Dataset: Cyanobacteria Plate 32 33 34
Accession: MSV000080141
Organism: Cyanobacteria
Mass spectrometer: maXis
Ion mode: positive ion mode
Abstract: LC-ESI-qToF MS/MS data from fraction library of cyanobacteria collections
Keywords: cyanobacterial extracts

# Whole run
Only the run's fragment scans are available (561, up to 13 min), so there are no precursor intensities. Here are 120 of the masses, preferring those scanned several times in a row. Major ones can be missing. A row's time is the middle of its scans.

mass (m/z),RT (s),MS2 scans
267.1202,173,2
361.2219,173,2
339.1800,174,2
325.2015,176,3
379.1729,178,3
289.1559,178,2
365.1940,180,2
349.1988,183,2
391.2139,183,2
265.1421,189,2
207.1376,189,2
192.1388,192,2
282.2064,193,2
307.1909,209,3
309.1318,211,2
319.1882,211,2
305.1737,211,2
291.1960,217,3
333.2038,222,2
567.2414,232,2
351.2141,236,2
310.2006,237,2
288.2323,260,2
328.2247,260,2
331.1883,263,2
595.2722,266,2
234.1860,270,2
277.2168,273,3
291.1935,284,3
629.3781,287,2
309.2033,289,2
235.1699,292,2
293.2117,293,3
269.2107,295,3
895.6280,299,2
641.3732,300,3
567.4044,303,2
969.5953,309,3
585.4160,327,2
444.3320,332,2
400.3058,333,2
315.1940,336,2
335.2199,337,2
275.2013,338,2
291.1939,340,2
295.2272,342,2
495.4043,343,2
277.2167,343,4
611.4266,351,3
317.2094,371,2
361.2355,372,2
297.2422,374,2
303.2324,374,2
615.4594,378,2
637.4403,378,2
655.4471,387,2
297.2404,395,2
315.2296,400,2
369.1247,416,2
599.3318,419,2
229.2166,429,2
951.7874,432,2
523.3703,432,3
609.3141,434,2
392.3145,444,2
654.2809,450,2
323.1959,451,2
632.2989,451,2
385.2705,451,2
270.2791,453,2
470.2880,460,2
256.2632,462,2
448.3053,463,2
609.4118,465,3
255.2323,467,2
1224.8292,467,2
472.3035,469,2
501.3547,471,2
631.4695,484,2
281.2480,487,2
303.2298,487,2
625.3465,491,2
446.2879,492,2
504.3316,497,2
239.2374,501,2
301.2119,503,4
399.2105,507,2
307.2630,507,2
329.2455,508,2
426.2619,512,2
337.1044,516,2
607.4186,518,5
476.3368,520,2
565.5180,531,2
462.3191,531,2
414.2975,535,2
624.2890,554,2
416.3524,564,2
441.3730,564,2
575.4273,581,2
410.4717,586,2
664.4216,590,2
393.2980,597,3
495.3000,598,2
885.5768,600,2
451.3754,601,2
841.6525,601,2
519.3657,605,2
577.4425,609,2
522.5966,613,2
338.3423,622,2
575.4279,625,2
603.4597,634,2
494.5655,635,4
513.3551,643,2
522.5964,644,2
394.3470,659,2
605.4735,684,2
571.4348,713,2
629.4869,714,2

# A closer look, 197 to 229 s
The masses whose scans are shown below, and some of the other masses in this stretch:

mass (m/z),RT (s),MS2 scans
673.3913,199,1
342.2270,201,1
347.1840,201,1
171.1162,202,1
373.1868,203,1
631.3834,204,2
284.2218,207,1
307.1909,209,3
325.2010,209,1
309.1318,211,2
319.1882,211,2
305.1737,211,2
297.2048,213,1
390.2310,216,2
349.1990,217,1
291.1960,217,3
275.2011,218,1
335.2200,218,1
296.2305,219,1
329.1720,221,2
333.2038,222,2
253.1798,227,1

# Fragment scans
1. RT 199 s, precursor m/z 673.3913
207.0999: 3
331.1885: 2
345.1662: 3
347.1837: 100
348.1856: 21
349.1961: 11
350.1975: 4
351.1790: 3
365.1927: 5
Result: Tentative composition C36H58NaO10+. Confidence 0.70.
Peaks: 365.1927 = C18H30NaO6+

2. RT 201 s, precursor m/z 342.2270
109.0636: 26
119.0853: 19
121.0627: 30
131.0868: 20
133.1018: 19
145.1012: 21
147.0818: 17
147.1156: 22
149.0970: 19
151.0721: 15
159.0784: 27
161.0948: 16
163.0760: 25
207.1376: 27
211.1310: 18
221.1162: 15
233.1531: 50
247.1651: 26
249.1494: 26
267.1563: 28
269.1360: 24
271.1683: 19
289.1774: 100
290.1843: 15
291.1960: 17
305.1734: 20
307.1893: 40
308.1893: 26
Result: Tentative composition C18H32NO5+. Another ion of the same compound would help confirm this.

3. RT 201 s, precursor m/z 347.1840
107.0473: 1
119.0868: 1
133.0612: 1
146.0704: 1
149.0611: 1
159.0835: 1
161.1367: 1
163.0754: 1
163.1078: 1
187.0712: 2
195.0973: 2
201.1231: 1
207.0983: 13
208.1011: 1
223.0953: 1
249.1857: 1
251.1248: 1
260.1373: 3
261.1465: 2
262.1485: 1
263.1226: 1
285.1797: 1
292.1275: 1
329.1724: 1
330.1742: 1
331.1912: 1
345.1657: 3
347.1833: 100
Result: Ion formula C18H28NaO5+; adduct and structure open. Another ion of the same compound would help confirm this. Confidence 0.91.
Peaks: 107.0473 = C5H8NaO+ | 133.0612 = C7H10NaO+ | 163.0754 = C10H11O2+ | 207.0983 = C10H16NaO3+ | 249.1857 = C16H25O2+ (C2H3NaO3 lost) | 251.1248 = C12H20NaO4+ (C6H8O lost) | 260.1373 = C14H21NaO3+• | 261.1465 = C14H22NaO3+ (C4H6O2 lost) | 329.1724 = C18H26NaO4+ (H2O lost) | 347.1833 = C18H28NaO5+ precursor

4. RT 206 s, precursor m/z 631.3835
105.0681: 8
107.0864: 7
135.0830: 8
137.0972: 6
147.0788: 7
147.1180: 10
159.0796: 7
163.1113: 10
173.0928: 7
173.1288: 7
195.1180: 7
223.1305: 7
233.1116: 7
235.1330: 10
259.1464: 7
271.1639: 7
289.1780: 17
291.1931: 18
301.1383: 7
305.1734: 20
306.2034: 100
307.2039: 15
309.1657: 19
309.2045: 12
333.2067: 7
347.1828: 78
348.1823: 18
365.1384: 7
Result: Tentative composition C36H55O9+. Confidence 0.57.
Peaks: 107.0864 = C8H11+ | 159.0796 = C11H11O+ | 163.1113 = C11H15O+ | 195.1180 = C15H15+ | 235.1330 = C14H19O3+ | 259.1464 = C20H19+ | 289.1780 = C18H25O3+ | 305.1734 = C18H25O4+ | 309.1657 = C24H21+ | 309.2045 = C18H29O4+ | 333.2067 = C20H29O4+ | 347.1828 = C20H27O5+

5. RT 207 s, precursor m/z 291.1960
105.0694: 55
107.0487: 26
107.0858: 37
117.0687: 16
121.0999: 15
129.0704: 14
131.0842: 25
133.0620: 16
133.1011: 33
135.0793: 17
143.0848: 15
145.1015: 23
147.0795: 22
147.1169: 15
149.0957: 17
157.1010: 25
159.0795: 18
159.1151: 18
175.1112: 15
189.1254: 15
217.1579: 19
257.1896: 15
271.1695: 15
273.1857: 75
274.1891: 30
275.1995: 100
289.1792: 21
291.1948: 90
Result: Ion formula C18H27O3+; adduct and structure open. Confidence 1.00.
Peaks: 105.0694 = C8H9+ | 107.0487 = C7H7O+ | 107.0858 = C8H11+ | 117.0687 = C9H9+ | 129.0704 = C10H9+ | 133.1011 = C10H13+ | 135.0793 = C9H11O+ | 143.0848 = C11H11+ | 145.1015 = C11H13+ | 147.0795 = C10H11O+ | 147.1169 = C11H15+ | 149.0957 = C10H13O+ | 157.1010 = C12H13+ | 159.0795 = C11H11O+ | 175.1112 = C12H15O+ | 217.1579 = C15H21O+ (C3H6O2 lost) | 273.1857 = C18H25O2+ (H2O lost) | 291.1948 = C18H27O3+ precursor

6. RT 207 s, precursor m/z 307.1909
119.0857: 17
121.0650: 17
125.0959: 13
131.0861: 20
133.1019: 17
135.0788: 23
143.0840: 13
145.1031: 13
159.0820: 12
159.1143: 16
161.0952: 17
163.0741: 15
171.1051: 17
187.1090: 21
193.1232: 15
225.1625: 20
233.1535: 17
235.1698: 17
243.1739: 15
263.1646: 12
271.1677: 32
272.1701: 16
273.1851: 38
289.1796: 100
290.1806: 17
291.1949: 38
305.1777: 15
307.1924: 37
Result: Ion formula C18H27O4+; adduct and structure open. Confidence 1.00.
Peaks: 119.0857 = C9H11+ | 121.0650 = C8H9O+ | 125.0959 = C8H13O+ | 131.0861 = C10H11+ | 133.1019 = C10H13+ | 161.0952 = C11H13O+ | 163.0741 = C10H11O2+ | 193.1232 = C12H17O2+ | 225.1625 = C17H21+ | 233.1535 = C15H21O2+ (C3H6O2 lost) | 235.1698 = C15H23O2+ (C3H4O2 lost) | 243.1739 = C17H23O+ (CH2O2 + H2O lost) | 263.1646 = C16H23O3+ (C2H4O lost) | 271.1677 = C18H23O2+ (2 H2O lost) | 289.1796 = C18H25O3+ (H2O lost) | 307.1924 = C18H27O4+ precursor

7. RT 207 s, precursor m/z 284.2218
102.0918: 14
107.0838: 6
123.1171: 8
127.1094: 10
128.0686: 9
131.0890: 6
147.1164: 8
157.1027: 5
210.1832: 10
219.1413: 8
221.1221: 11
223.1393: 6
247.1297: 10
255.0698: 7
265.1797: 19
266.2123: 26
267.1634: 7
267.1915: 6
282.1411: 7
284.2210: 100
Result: Tentative composition C16H30NO3+.

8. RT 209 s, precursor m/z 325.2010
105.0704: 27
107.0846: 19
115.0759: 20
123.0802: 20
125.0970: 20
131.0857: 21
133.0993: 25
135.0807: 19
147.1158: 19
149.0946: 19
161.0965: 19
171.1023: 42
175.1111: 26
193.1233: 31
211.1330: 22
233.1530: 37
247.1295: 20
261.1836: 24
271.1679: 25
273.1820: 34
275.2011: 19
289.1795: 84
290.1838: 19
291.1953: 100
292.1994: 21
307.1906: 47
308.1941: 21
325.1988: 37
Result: Tentative composition C18H29O5+. Confidence 0.89.
Peaks: 105.0704 = C8H9+ | 107.0846 = C8H11+ | 115.0759 = C6H11O2+ | 123.0802 = C8H11O+ | 125.0970 = C8H13O+ | 131.0857 = C10H11+ | 135.0807 = C9H11O+ | 147.1158 = C11H15+ | 161.0965 = C11H13O+ | 171.1023 = C9H15O3+ | 175.1111 = C12H15O+ | 193.1233 = C12H17O2+ | 211.1330 = C12H19O3+ | 233.1530 = C15H21O2+ (C3H8O3 lost) | 261.1836 = C17H25O2+ (CH2O2 + H2O lost) | 271.1679 = C18H23O2+ (3 H2O lost) | 289.1795 = C18H25O3+ (2 H2O lost) | 307.1906 = C18H27O4+ (H2O lost) | 325.1988 = C18H29O5+ precursor

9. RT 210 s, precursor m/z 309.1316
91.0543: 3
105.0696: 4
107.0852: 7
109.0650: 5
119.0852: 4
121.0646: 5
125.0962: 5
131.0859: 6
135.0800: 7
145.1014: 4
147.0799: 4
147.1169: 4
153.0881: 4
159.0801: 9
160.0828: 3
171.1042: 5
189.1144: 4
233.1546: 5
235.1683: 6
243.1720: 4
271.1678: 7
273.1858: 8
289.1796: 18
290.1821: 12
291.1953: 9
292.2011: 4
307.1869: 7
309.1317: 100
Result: Tentative composition C14H22NaO6+. This spectrum alone may not be enough to confirm it.

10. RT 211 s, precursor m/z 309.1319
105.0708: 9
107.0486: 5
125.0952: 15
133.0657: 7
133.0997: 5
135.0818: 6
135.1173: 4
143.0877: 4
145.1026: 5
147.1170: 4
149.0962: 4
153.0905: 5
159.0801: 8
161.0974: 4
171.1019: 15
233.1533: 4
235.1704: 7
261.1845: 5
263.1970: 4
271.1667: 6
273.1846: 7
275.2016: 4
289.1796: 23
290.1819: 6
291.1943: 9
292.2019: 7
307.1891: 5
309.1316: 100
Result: Tentative composition C16H21O6+. This spectrum alone may not be enough to confirm it.

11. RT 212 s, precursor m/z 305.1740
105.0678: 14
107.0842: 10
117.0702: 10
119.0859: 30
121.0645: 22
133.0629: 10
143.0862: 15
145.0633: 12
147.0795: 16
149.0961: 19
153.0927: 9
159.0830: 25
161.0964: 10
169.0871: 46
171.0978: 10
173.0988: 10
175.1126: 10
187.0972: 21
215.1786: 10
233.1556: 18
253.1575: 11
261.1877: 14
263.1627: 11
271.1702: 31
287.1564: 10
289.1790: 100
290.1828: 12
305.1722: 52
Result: Tentative composition C16H26NaO4+. A better scan would help confirm this.

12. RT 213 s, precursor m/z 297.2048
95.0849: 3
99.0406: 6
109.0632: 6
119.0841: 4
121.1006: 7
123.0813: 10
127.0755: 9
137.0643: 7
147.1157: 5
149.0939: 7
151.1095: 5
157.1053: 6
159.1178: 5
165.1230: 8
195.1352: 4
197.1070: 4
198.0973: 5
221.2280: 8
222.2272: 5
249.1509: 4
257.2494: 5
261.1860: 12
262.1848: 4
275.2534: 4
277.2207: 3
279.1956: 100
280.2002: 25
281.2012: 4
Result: Ranked ion formulas (unconfirmed): C17H29O4+ 0.84. The first would be C17H28O4 as [M+H]+. If C17H29O4+: assigned product ions: 279.1956 C17H27O3+, 261.1860 C17H25O2+, 159.1178 C12H15+, 147.1157 C11H15+, 127.0755 C7H11O2+, 123.0813 C8H11O+, 121.1006 C9H13+. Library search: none.

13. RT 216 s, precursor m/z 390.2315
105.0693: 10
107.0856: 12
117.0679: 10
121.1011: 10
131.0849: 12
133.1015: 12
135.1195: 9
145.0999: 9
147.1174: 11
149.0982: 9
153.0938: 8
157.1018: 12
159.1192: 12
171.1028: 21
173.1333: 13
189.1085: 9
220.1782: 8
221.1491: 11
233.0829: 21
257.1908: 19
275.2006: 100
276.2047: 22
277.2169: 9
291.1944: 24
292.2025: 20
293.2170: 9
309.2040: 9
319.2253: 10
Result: Low-mass fragments fit 173.1333 C13H17+, 157.1018 C12H13+, 147.1174 C11H15+, 133.1015 C10H13+, 131.0849 C10H11+, 121.1011 C9H13+, 107.0856 C8H11+, 105.0693 C8H9+. Ranked ion formulas (unconfirmed): C19H36NO5S+ 0.41. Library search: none.

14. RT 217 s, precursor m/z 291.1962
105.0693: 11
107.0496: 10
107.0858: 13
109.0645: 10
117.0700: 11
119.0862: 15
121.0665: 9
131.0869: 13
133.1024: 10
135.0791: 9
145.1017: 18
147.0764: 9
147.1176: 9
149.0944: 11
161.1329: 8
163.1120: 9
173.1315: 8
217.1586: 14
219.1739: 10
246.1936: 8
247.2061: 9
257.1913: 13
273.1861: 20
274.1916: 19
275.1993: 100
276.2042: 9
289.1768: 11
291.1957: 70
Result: Ion formula C18H27O3+; adduct and structure open.

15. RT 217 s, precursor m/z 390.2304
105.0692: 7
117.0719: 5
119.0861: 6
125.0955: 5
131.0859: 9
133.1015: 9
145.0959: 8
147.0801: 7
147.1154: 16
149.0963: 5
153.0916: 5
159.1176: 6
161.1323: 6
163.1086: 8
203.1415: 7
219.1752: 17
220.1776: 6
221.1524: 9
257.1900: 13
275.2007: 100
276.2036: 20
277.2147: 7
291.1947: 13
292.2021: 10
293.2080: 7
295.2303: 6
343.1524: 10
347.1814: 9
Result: Low-mass fragments fit 161.1323 C12H17+, 159.1176 C12H15+, 149.0963 C10H13O+, 133.1015 C10H13+, 131.0859 C10H11+, 119.0861 C9H11+, 105.0692 C8H9+. No formula scored well. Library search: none.

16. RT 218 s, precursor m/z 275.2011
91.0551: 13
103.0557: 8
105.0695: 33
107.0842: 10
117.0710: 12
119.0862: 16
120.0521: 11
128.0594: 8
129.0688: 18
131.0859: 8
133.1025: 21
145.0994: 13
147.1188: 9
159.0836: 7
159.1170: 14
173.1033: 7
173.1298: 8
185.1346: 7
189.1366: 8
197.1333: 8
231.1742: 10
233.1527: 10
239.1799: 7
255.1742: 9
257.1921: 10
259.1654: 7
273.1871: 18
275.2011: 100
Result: Ion formula C18H27O2+; adduct and structure open. A better scan would help confirm this.

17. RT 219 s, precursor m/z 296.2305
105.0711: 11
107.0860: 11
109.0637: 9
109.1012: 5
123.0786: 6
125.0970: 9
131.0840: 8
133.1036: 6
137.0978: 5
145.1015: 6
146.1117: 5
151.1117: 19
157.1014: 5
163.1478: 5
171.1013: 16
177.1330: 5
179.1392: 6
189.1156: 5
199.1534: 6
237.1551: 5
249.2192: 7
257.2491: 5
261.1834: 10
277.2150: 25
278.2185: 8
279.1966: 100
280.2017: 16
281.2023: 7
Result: No formula scored well. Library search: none.

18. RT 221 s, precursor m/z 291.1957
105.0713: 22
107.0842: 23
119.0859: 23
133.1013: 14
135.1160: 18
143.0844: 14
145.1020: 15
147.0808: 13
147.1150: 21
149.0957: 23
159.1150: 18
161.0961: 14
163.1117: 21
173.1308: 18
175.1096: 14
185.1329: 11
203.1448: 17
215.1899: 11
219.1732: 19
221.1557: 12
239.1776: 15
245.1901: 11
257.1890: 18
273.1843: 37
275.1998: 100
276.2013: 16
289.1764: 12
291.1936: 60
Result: Tentative composition C16H28NaO3+.

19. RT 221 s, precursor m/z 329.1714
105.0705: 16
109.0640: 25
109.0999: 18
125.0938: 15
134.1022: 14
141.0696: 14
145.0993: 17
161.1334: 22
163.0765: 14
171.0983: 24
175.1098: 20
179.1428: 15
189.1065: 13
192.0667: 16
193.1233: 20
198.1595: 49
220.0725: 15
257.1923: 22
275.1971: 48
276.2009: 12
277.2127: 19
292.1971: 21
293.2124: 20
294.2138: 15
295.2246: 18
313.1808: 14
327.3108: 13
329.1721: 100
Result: Ion formula C18H26NaO4+; adduct and structure open. Another ion of the same compound would help confirm this.

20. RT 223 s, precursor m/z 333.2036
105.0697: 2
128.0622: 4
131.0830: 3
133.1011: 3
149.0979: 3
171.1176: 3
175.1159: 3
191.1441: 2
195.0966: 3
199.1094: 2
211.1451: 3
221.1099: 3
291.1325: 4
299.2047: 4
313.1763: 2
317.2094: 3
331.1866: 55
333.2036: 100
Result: Tentative composition C18H30NaO4+.

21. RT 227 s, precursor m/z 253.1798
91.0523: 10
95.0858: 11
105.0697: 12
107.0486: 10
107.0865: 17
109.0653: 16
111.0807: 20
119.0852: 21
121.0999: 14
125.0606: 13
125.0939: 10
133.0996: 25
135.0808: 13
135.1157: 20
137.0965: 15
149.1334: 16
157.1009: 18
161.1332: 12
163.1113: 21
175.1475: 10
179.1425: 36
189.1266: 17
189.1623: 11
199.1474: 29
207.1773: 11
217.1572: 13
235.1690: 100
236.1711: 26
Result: C15H25O3+; most likely C15H24O3 as [M+H]+. No structure assigned. Confidence 0.91.
Peaks: 95.0858 = C7H11+ | 105.0697 = C8H9+ | 107.0486 = C7H7O+ | 107.0865 = C8H11+ | 109.0653 = C7H9O+ | 111.0807 = C7H11O+ | 119.0852 = C9H11+ | 125.0606 = C7H9O2+ | 135.0808 = C9H11O+ | 135.1157 = C10H15+ | 137.0965 = C9H13O+ | 149.1334 = C11H17+ | 157.1009 = C12H13+ | 161.1332 = C12H17+ (C3H8O3 lost) | 163.1113 = C11H15O+ (C4H10O2 lost) | 175.1475 = C13H19+ (C2H6O3 lost) | 179.1425 = C12H19O+ (C3H6O2 lost) | 189.1266 = C13H17O+ | 199.1474 = C15H19+ (3 H2O lost) | 217.1572 = C15H21O+ (2 H2O lost) | 235.1690 = C15H23O2+ (H2O lost)

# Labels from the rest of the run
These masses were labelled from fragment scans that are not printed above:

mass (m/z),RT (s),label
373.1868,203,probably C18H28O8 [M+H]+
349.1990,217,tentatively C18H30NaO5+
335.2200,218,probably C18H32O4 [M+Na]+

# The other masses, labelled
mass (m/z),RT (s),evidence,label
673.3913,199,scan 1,tentatively C36H58NaO10+
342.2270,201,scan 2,tentatively C18H32NO5+
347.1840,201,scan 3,probably C18H28NaO5+
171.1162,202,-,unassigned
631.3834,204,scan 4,tentatively C36H55O9+
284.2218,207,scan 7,tentatively C16H30NO3+
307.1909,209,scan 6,C18H27O4+
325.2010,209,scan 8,tentatively C18H29O5+
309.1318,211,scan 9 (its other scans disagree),tentatively C14H22NaO6+
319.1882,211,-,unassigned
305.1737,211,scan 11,tentatively C16H26NaO4+
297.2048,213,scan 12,unassigned
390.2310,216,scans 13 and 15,unassigned
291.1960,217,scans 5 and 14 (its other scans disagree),C18H27O3+
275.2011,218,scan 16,probably C18H27O2+
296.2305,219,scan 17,unassigned
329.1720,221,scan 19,probably C18H26NaO4+
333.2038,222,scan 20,tentatively C18H30NaO4+
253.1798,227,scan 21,probably C15H24O3 [M+H]+